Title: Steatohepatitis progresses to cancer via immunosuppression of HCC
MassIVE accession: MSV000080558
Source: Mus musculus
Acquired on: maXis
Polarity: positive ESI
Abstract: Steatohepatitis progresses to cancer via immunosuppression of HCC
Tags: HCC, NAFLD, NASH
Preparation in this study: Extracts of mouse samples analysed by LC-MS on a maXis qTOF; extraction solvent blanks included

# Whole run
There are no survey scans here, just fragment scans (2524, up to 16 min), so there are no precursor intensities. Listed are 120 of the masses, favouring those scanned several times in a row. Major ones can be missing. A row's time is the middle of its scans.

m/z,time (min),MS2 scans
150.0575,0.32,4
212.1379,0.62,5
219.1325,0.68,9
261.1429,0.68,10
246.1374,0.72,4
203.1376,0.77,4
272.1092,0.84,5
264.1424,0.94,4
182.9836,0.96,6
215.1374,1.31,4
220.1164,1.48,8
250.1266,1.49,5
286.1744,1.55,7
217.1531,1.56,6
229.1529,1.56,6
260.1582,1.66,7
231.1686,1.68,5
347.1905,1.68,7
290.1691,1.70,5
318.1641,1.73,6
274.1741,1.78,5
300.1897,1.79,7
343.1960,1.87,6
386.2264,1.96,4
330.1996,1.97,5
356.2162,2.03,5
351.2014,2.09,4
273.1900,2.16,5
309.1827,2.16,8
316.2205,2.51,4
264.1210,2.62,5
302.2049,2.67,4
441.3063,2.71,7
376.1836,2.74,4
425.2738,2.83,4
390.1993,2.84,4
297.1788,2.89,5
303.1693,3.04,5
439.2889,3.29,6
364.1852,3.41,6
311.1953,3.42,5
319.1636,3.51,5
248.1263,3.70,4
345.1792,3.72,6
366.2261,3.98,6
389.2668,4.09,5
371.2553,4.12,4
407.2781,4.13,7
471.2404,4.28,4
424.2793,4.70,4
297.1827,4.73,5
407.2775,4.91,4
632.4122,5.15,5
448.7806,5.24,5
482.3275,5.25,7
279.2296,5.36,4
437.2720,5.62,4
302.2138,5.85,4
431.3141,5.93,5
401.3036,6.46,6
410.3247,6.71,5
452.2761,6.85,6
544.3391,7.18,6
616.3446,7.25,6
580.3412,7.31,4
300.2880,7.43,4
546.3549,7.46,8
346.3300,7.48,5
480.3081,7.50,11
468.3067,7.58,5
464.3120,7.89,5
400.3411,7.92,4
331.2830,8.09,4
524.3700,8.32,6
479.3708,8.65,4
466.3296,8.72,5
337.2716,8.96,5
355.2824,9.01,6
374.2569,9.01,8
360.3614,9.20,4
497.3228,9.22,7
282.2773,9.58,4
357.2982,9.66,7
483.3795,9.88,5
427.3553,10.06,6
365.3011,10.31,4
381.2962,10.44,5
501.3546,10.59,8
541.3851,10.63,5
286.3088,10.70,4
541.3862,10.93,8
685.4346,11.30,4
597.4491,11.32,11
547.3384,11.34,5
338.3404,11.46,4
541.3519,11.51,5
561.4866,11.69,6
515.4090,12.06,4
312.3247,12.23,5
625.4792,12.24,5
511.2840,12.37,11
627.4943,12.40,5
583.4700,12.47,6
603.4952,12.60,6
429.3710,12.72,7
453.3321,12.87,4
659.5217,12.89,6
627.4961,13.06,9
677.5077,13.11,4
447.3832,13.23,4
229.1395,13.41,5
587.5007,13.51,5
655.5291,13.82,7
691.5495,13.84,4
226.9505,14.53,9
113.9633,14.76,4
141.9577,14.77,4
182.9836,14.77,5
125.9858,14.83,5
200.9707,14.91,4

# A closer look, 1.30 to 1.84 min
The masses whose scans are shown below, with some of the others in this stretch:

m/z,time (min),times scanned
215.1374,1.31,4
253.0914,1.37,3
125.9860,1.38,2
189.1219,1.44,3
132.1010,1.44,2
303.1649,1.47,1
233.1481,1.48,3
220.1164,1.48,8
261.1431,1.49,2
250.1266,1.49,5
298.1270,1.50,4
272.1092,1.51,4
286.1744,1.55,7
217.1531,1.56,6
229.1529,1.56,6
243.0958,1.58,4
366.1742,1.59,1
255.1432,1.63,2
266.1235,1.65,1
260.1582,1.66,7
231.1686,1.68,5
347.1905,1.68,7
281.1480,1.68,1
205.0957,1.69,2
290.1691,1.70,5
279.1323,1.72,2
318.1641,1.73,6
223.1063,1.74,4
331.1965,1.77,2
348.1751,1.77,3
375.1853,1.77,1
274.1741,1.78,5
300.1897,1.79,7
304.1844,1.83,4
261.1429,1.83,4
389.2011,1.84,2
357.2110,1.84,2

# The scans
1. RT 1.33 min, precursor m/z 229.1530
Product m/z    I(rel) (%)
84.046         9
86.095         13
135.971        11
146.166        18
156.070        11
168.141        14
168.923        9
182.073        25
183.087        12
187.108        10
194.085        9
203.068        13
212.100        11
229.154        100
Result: Fragments with one fitting formula: 86.095 C5H12N+.

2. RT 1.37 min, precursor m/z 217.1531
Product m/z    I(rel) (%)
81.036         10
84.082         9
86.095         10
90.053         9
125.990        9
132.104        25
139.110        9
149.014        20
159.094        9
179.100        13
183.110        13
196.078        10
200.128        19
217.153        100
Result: Ion formula C10H21N2O3+; adduct and structure open. A better scan would help confirm this.

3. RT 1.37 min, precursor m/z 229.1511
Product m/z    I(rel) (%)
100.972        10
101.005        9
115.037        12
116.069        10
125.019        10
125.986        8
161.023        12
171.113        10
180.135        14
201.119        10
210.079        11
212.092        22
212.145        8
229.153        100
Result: Mass differences fit C2H4 to 201.119.

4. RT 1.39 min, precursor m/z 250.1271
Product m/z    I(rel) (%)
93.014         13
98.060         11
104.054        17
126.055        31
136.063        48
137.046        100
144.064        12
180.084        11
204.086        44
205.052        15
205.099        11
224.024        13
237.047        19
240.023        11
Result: Tentatively CCOC1OC(CO)C(O)C(O)C1NC(C)=O (C10H19NO6, [M+H]+). A better scan would help confirm this.
Candidates for C10H19NO6 [M+H]+, with the chance of each: CCOC1OC(CO)C(O)C(O)C1NC(C)=O, p=0.56; something else, p=0.44
Fragment ions: m/z 204.086 C8H14NO5+ loss of C2H6O; m/z 144.064 C6H10NO3+ loss of C4H10O3; m/z 137.046 C7H7NO2+•; m/z 126.055 C6H8NO2+; m/z 98.060 C5H8NO+ loss of C5H12O5

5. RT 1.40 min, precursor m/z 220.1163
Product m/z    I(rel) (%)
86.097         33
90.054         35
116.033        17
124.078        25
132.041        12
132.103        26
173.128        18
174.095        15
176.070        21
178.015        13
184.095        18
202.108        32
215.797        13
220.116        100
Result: Ion formula C9H18NO5+; adduct and structure open.

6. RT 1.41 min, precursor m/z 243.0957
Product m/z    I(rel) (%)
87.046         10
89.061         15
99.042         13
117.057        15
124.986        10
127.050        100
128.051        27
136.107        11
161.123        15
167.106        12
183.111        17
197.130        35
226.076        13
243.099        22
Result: Likely formula C10H14N2O5 ([M+H]+, ion C10H15N2O5+).

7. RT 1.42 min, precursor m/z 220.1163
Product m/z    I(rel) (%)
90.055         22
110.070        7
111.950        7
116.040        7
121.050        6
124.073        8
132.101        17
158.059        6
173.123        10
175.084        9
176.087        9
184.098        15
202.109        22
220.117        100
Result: Tentatively pantothenic acid, CC(C)(CO)C(O)C(=O)NCCC(=O)O (C9H17NO5, [M+H]+).

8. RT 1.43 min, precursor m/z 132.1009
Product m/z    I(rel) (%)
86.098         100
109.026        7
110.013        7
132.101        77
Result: Ion formula C6H14NO2+; adduct and structure open. A better scan would help confirm this.

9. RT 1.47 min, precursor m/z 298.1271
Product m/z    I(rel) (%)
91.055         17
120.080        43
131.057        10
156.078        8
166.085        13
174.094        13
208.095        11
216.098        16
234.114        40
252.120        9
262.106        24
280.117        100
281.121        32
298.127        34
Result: Likely formula C14H19NO6 ([M+H]+, ion C14H20NO6+).
Candidates for C14H19NO6 [M+H]+, with the chance of each: O=C(O)C(Cc1ccccc1)NCC(=O)C(O)C(O)CO, p=0.08; O=CC(NC(Cc1ccccc1)C(=O)O)C(O)C(O)CO (in silico), p=0.08; something else, p=0.84
Fragment ions: m/z 298.127 precursor; m/z 280.117 C14H18NO5+ loss of H2O; m/z 262.106 C14H16NO4+ loss of 2 H2O; m/z 252.120 C13H18NO4+ loss of CH2O2; m/z 208.095 C11H14NO3+ loss of C3H6O3; m/z 166.085 C9H12NO2+ loss of C5H8O4; m/z 120.080 C8H10N+ loss of C6H10O6

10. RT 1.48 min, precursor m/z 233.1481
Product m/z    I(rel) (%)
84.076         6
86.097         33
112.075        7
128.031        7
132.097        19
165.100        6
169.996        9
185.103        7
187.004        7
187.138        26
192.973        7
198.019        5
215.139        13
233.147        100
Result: Likely formula C10H20N2O4 ([M+H]+, ion C10H21N2O4+).

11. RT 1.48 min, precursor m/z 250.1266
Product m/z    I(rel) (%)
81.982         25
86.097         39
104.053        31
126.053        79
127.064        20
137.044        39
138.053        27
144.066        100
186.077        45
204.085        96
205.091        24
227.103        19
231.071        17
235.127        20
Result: Tentative composition C10H20NO6+. A better scan would help confirm this.

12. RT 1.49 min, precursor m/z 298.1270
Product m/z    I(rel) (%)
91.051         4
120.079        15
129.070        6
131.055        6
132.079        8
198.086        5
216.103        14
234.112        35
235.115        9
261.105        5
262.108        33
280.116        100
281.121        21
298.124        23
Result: Ion formula C14H20NO6+; adduct and structure open. A better scan would help confirm this.
Candidates for C14H19NO6 [M+H]+, with the chance of each: COc1ccc(C=NC2C(O)OC(CO)C(O)C2O)cc1, p=0.13; something else, p=0.87
Fragment ions: m/z 298.124 precursor; m/z 280.116 C14H18NO5+ loss of H2O; m/z 234.112 C13H16NO3+ loss of CH2O2 + H2O; m/z 132.079 C9H10N+ loss of C5H10O6; m/z 129.070 C10H9+ loss of C4H11NO6; m/z 120.079 C8H10N+ loss of C6H10O6

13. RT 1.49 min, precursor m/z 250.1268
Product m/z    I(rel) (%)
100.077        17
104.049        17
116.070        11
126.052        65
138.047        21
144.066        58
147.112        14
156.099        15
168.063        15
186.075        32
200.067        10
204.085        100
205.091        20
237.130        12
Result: Tentative composition C10H20NO6+.
Candidates for C10H19NO6 [M+H]+, with the chance of each: COC1OC(CO)C(O)C(OC)C1NC(C)=O, p=0.19; CCOC1OC(CO)C(O)C(O)C1NC(C)=O, p=0.05; COC1OC(CO)C(OC)C(NC(C)=O)C1O (in silico), p=0.04; something else, p=0.72
Fragment ions: m/z 204.085 C8H14NO5+ loss of C2H6O; m/z 200.067 C9H12O5+•; m/z 186.075 C8H12NO4+; m/z 144.066 C6H10NO3+ loss of C4H10O3; m/z 116.070 C5H10NO2+ loss of C5H10O4; m/z 104.049 C7H6N+

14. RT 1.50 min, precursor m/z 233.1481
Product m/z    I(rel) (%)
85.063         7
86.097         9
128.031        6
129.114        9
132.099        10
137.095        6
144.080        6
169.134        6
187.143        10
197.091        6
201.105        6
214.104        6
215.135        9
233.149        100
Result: Tentative composition C10H21N2O4+.

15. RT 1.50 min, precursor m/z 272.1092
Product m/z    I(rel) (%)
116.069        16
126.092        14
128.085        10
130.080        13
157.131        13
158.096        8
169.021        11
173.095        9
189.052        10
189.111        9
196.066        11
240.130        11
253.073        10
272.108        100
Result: Elutes with scan 4, and together they fit one molecule, C10H19NO6, as [M+H]+ there and [M+Na]+ here. So this ion is probably C10H19NNaO6+.

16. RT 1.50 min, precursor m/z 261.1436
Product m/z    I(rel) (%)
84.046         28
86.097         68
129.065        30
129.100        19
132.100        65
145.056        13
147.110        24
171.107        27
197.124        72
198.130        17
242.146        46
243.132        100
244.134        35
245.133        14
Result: Ion formula C11H21N2O5+; adduct and structure open. A better scan would help confirm this.

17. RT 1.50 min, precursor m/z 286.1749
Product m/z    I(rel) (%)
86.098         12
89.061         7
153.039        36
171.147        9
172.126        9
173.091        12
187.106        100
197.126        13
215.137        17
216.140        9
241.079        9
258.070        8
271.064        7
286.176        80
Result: Tentatively Ala-Pro-Val, CC(N)C(=O)N1CCCC1C(=O)NC(C(=O)O)C(C)C or a related isomer (C13H23N3O4, [M+H]+). Class: Carboxylic acids and derivatives. A better scan would help confirm this.
Fragment ions: m/z 286.176 precursor; m/z 215.137 C10H19N2O3+ loss of C3H5NO; m/z 197.126 C10H17N2O2+ loss of C3H7NO2; m/z 187.106 C8H15N2O3+ loss of C5H9NO; m/z 173.091 C7H13N2O3+ loss of C6H11NO

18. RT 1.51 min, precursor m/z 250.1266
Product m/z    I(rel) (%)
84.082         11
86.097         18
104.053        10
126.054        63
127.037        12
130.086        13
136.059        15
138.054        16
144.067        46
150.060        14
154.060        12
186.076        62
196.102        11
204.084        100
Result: Tentative composition C10H20NO6+.
Candidates for C10H19NO6 [M+H]+, with the chance of each: CCOC1OC(CO)C(O)C(O)C1NC(C)=O, p=0.23; COC1OC(CO)C(O)C(OC)C1NC(C)=O, p=0.07; something else, p=0.70
Fragment ions: m/z 204.084 C8H14NO5+ loss of C2H6O; m/z 186.076 C8H12NO4+; m/z 138.054 C7H8NO2+; m/z 136.059 C4H10NO4+ loss of C6H10O2; m/z 130.086 C6H12NO2+ loss of C4H8O4; m/z 127.037 C6H7O3+; m/z 126.054 C6H8NO2+; m/z 86.097 C5H12N+ loss of C5H8O6

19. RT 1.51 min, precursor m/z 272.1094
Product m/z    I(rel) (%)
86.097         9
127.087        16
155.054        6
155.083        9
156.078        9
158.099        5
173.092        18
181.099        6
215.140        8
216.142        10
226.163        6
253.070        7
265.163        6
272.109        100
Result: Comes out with scan 4, and together they fit one molecule, C10H19NO6, as [M+H]+ there and [M+Na]+ here. That would make the ion C10H19NNaO6+.

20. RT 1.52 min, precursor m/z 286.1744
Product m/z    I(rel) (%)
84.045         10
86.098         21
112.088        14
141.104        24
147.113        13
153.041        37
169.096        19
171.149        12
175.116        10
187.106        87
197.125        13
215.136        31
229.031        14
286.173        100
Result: Tentatively Ala-Pro-Val, CC(N)C(=O)N1CCCC1C(=O)NC(C(=O)O)C(C)C or a related isomer (C13H23N3O4, [M+H]+). Class: Carboxylic acids and derivatives. A better scan would help confirm this.
Fragment ions: m/z 286.173 precursor; m/z 215.136 C10H19N2O3+ loss of C3H5NO; m/z 187.106 C8H15N2O3+ loss of C5H9NO; m/z 171.149 C9H19N2O+ loss of C4H5NO3; m/z 169.096 C8H13N2O2+ loss of C5H11NO2; m/z 153.041 C7H7NO3+•; m/z 147.113 C6H15N2O2+ loss of C7H9NO2

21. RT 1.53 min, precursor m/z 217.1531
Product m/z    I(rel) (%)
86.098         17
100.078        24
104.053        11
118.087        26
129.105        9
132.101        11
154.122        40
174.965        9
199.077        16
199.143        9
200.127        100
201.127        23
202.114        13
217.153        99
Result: Likely formula C10H20N2O3 ([M+H]+, ion C10H21N2O3+).
Fragment ions: m/z 217.153 precursor; m/z 200.127 C10H18NO3+ loss of NH3; m/z 199.143 C10H19N2O2+ loss of H2O; m/z 154.122 C9H16NO+ loss of CH5NO2; m/z 132.101 C6H14NO2+ loss of C4H7NO; m/z 118.087 C5H12NO2+ loss of C5H9NO

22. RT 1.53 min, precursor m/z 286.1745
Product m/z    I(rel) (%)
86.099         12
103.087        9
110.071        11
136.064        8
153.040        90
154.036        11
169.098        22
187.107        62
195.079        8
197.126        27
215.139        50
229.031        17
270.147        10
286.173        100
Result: Ion formula C13H24N3O4+; adduct and structure open. A better scan would help confirm this.
Fragment ions: m/z 286.173 precursor; m/z 215.139 C10H19N2O3+ loss of C3H5NO; m/z 197.126 C10H17N2O2+ loss of C3H7NO2; m/z 187.107 C8H15N2O3+ loss of C5H9NO; m/z 154.036 C6H6N2O3+•; m/z 110.071 C5H8N3+ loss of C8H16O4; m/z 103.087 C4H11N2O+ loss of C9H13NO3

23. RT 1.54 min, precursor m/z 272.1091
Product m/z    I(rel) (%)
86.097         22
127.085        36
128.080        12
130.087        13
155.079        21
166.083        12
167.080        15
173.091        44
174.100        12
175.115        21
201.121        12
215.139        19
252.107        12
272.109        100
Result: Appears at about the same time as scan 4, and the two masses fit one molecule, C10H19NO6, as [M+H]+ there and [M+Na]+ here. So this ion is probably C10H19NNaO6+.

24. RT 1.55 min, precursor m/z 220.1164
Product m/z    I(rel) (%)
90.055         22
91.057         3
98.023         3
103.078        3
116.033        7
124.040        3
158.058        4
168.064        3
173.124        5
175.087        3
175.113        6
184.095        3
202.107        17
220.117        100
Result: Tentatively pantothenic acid, CC(C)(CO)C(O)C(=O)NCCC(=O)O (C9H17NO5, [M+H]+).
Candidates for C9H17NO5 [M+H]+, with the chance of each: pantothenic acid, CC(C)(CO)C(O)C(=O)NCCC(=O)O, p=0.58; something else, p=0.42
Fragment ions: m/z 220.117 precursor; m/z 202.107 C9H16NO4+ loss of H2O; m/z 184.095 C9H14NO3+ loss of 2 H2O; m/z 168.064 C8H10NO3+; m/z 124.040 C6H6NO2+; m/z 116.033 C4H6NO3+ loss of C5H12O2; m/z 98.023 C4H4NO2+; m/z 90.055 C3H8NO2+ loss of C6H10O3

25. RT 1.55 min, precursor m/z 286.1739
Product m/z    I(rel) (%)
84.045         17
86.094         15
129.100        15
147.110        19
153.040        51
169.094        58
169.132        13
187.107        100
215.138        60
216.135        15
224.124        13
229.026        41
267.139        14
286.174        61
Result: Tentatively Ala-Pro-Val, CC(N)C(=O)N1CCCC1C(=O)NC(C(=O)O)C(C)C or a related isomer (C13H23N3O4, [M+H]+). Class: Carboxylic acids and derivatives. A better scan would help confirm this.
Fragment ions: m/z 286.174 precursor; m/z 215.138 C10H19N2O3+ loss of C3H5NO; m/z 187.107 C8H15N2O3+ loss of C5H9NO; m/z 169.132 C9H17N2O+ loss of C4H7NO3; m/z 153.040 C7H7NO3+•; m/z 84.045 C4H6NO+

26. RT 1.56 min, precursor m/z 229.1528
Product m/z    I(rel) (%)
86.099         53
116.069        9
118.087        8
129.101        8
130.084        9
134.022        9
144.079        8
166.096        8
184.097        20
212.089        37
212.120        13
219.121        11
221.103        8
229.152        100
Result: Tentative composition C11H21N2O3+. A better scan would help confirm this.

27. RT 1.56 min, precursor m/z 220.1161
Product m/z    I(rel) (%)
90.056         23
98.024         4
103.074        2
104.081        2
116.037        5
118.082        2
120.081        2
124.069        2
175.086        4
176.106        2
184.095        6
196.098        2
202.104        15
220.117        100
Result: Tentatively pantothenic acid, CC(C)(CO)C(O)C(=O)NCCC(=O)O (C9H17NO5, [M+H]+). A better scan would help confirm this.
Candidates for C9H17NO5 [M+H]+, with the chance of each: pantothenic acid, CC(C)(CO)C(O)C(=O)NCCC(=O)O, p=0.54; something else, p=0.46
Fragment ions: m/z 220.117 precursor; m/z 184.095 C9H14NO3+ loss of 2 H2O; m/z 120.081 C8H10N+; m/z 103.074 C5H11O2+ loss of C4H7NO3; m/z 98.024 C4H4NO2+; m/z 90.056 C3H8NO2+ loss of C6H10O3

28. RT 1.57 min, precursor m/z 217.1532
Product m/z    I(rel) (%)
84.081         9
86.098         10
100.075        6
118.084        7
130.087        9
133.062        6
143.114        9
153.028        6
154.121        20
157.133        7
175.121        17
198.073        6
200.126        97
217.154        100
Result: Ion formula C10H21N2O3+; adduct and structure open. A better scan would help confirm this.

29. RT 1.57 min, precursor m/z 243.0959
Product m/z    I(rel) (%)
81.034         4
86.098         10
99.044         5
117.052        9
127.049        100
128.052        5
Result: Likely formula C10H14N2O5 ([M+H]+, ion C10H15N2O5+). A better scan would help confirm this.
Candidates for C10H14N2O5 [M+H]+, with the chance of each: Thymidine, Cc1cn(C2CC(O)C(CO)O2)c(=O)[nH]c1=O, p=0.06; 5-Methyl-3-deoxyuridine, Cc1cn(C2OC(CO)CC2O)c(=O)[nH]c1=O, p=0.05; Cc1cn2c(nc1=O)OCC(O)C(CO)OC2, p=0.03; something else, p=0.86
Fragment ions: m/z 127.049 C5H7N2O2+ loss of C5H8O3; m/z 99.044 C5H7O2+ loss of C5H8N2O3; m/z 81.034 C5H5O+ loss of C5H10N2O4

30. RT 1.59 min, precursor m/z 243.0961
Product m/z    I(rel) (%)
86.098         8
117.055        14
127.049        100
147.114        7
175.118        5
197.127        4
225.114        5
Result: Likely formula C10H14N2O5 ([M+H]+, ion C10H15N2O5+). A better scan would help confirm this.
Candidates for C10H14N2O5 [M+H]+, with the chance of each: Thymidine, Cc1cn(C2CC(O)C(CO)O2)c(=O)[nH]c1=O, p=0.06; 5-Methyl-3-deoxyuridine, Cc1cn(C2OC(CO)CC2O)c(=O)[nH]c1=O, p=0.05; Cc1cn2c(nc1=O)OCC(O)C(CO)OC2, p=0.03; something else, p=0.86
Fragment ions: m/z 127.049 C5H7N2O2+ loss of C5H8O3; m/z 117.055 C5H9O3+ loss of C5H6N2O2

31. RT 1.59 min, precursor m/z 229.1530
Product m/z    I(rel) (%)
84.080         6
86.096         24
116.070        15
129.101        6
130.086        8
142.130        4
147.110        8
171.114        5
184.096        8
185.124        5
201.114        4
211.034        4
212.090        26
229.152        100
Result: Ion formula C11H21N2O3+; adduct and structure open. A better scan would help confirm this.

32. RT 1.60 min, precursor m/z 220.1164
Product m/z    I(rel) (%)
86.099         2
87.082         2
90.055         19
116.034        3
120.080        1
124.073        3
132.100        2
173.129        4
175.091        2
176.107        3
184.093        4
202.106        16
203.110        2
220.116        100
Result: Likely pantothenic acid, CC(C)(CO)C(O)C(=O)NCCC(=O)O (C9H17NO5, [M+H]+). A better scan would help confirm this.
Candidates for C9H17NO5 [M+H]+, with the chance of each: pantothenic acid, CC(C)(CO)C(O)C(=O)NCCC(=O)O, p=0.74; something else, p=0.26
Fragment ions: m/z 220.116 precursor; m/z 202.106 C9H16NO4+ loss of H2O; m/z 120.080 C8H10N+; m/z 116.034 C4H6NO3+ loss of C5H12O2; m/z 90.055 C3H8NO2+ loss of C6H10O3

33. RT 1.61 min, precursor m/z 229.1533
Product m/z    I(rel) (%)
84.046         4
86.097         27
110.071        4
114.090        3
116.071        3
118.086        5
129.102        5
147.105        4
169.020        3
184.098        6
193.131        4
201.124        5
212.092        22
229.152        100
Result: Tentative composition C11H21N2O3+.

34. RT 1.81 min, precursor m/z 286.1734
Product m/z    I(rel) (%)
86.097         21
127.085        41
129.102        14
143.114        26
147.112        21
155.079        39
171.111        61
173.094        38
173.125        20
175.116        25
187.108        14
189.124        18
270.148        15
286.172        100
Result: Ion formula C13H24N3O4+; adduct and structure open. A better scan would help confirm this.

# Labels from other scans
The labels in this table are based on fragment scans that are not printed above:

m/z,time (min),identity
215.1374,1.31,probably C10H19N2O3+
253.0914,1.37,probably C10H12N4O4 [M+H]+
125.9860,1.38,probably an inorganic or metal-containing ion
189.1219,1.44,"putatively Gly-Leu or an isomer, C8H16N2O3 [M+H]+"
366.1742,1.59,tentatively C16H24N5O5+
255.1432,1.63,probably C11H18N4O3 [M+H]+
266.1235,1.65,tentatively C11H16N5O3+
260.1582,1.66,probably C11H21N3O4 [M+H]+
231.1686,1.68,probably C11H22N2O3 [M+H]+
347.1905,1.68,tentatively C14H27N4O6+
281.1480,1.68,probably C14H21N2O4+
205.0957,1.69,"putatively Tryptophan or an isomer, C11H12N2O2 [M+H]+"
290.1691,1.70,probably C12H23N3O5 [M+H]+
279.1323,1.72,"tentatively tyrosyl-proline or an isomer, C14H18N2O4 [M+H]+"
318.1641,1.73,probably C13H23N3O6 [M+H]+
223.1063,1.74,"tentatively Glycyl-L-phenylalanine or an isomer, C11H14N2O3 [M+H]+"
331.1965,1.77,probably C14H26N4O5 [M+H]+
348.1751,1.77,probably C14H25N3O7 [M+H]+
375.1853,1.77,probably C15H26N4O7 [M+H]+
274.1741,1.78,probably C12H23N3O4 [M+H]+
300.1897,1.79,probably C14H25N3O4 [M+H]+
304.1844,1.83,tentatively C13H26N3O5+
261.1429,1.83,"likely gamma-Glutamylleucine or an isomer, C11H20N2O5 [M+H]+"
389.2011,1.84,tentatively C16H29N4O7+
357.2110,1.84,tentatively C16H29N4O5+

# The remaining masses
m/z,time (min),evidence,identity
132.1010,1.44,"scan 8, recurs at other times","probably C6H14NO2+ (perhaps background, or a peak's tail)"
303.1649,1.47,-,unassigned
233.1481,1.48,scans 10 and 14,probably C10H20N2O4 [M+H]+
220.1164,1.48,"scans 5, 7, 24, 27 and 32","likely pantothenic acid, C9H17NO5 [M+H]+"
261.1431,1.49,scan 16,probably C11H21N2O5+
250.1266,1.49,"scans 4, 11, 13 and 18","tentatively CCOC1OC(CO)C(O)C(O)C1NC(C)=O, C10H19NO6 [M+H]+"
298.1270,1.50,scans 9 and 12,probably C14H19NO6 [M+H]+
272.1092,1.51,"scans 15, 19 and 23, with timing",probably [M+Na]+ of the molecule that gives 250.1266 (tentatively CCOC1OC(CO)C(O)C(O)C1NC(C)=O)
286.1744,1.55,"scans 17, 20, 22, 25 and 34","tentatively Ala-Pro-Val or an isomer, C13H23N3O4 [M+H]+"
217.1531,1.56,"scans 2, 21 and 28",probably C10H20N2O3 [M+H]+
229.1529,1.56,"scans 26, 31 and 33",tentatively C11H21N2O3+
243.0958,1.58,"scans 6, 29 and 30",probably C10H14N2O5 [M+H]+

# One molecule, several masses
- At 1.49 min, 2 masses probably come from one molecule, tentatively CCOC1OC(CO)C(O)C(O)C1NC(C)=O (C10H19NO6): 250.1266 [M+H]+ and 272.1092 [M+Na]+.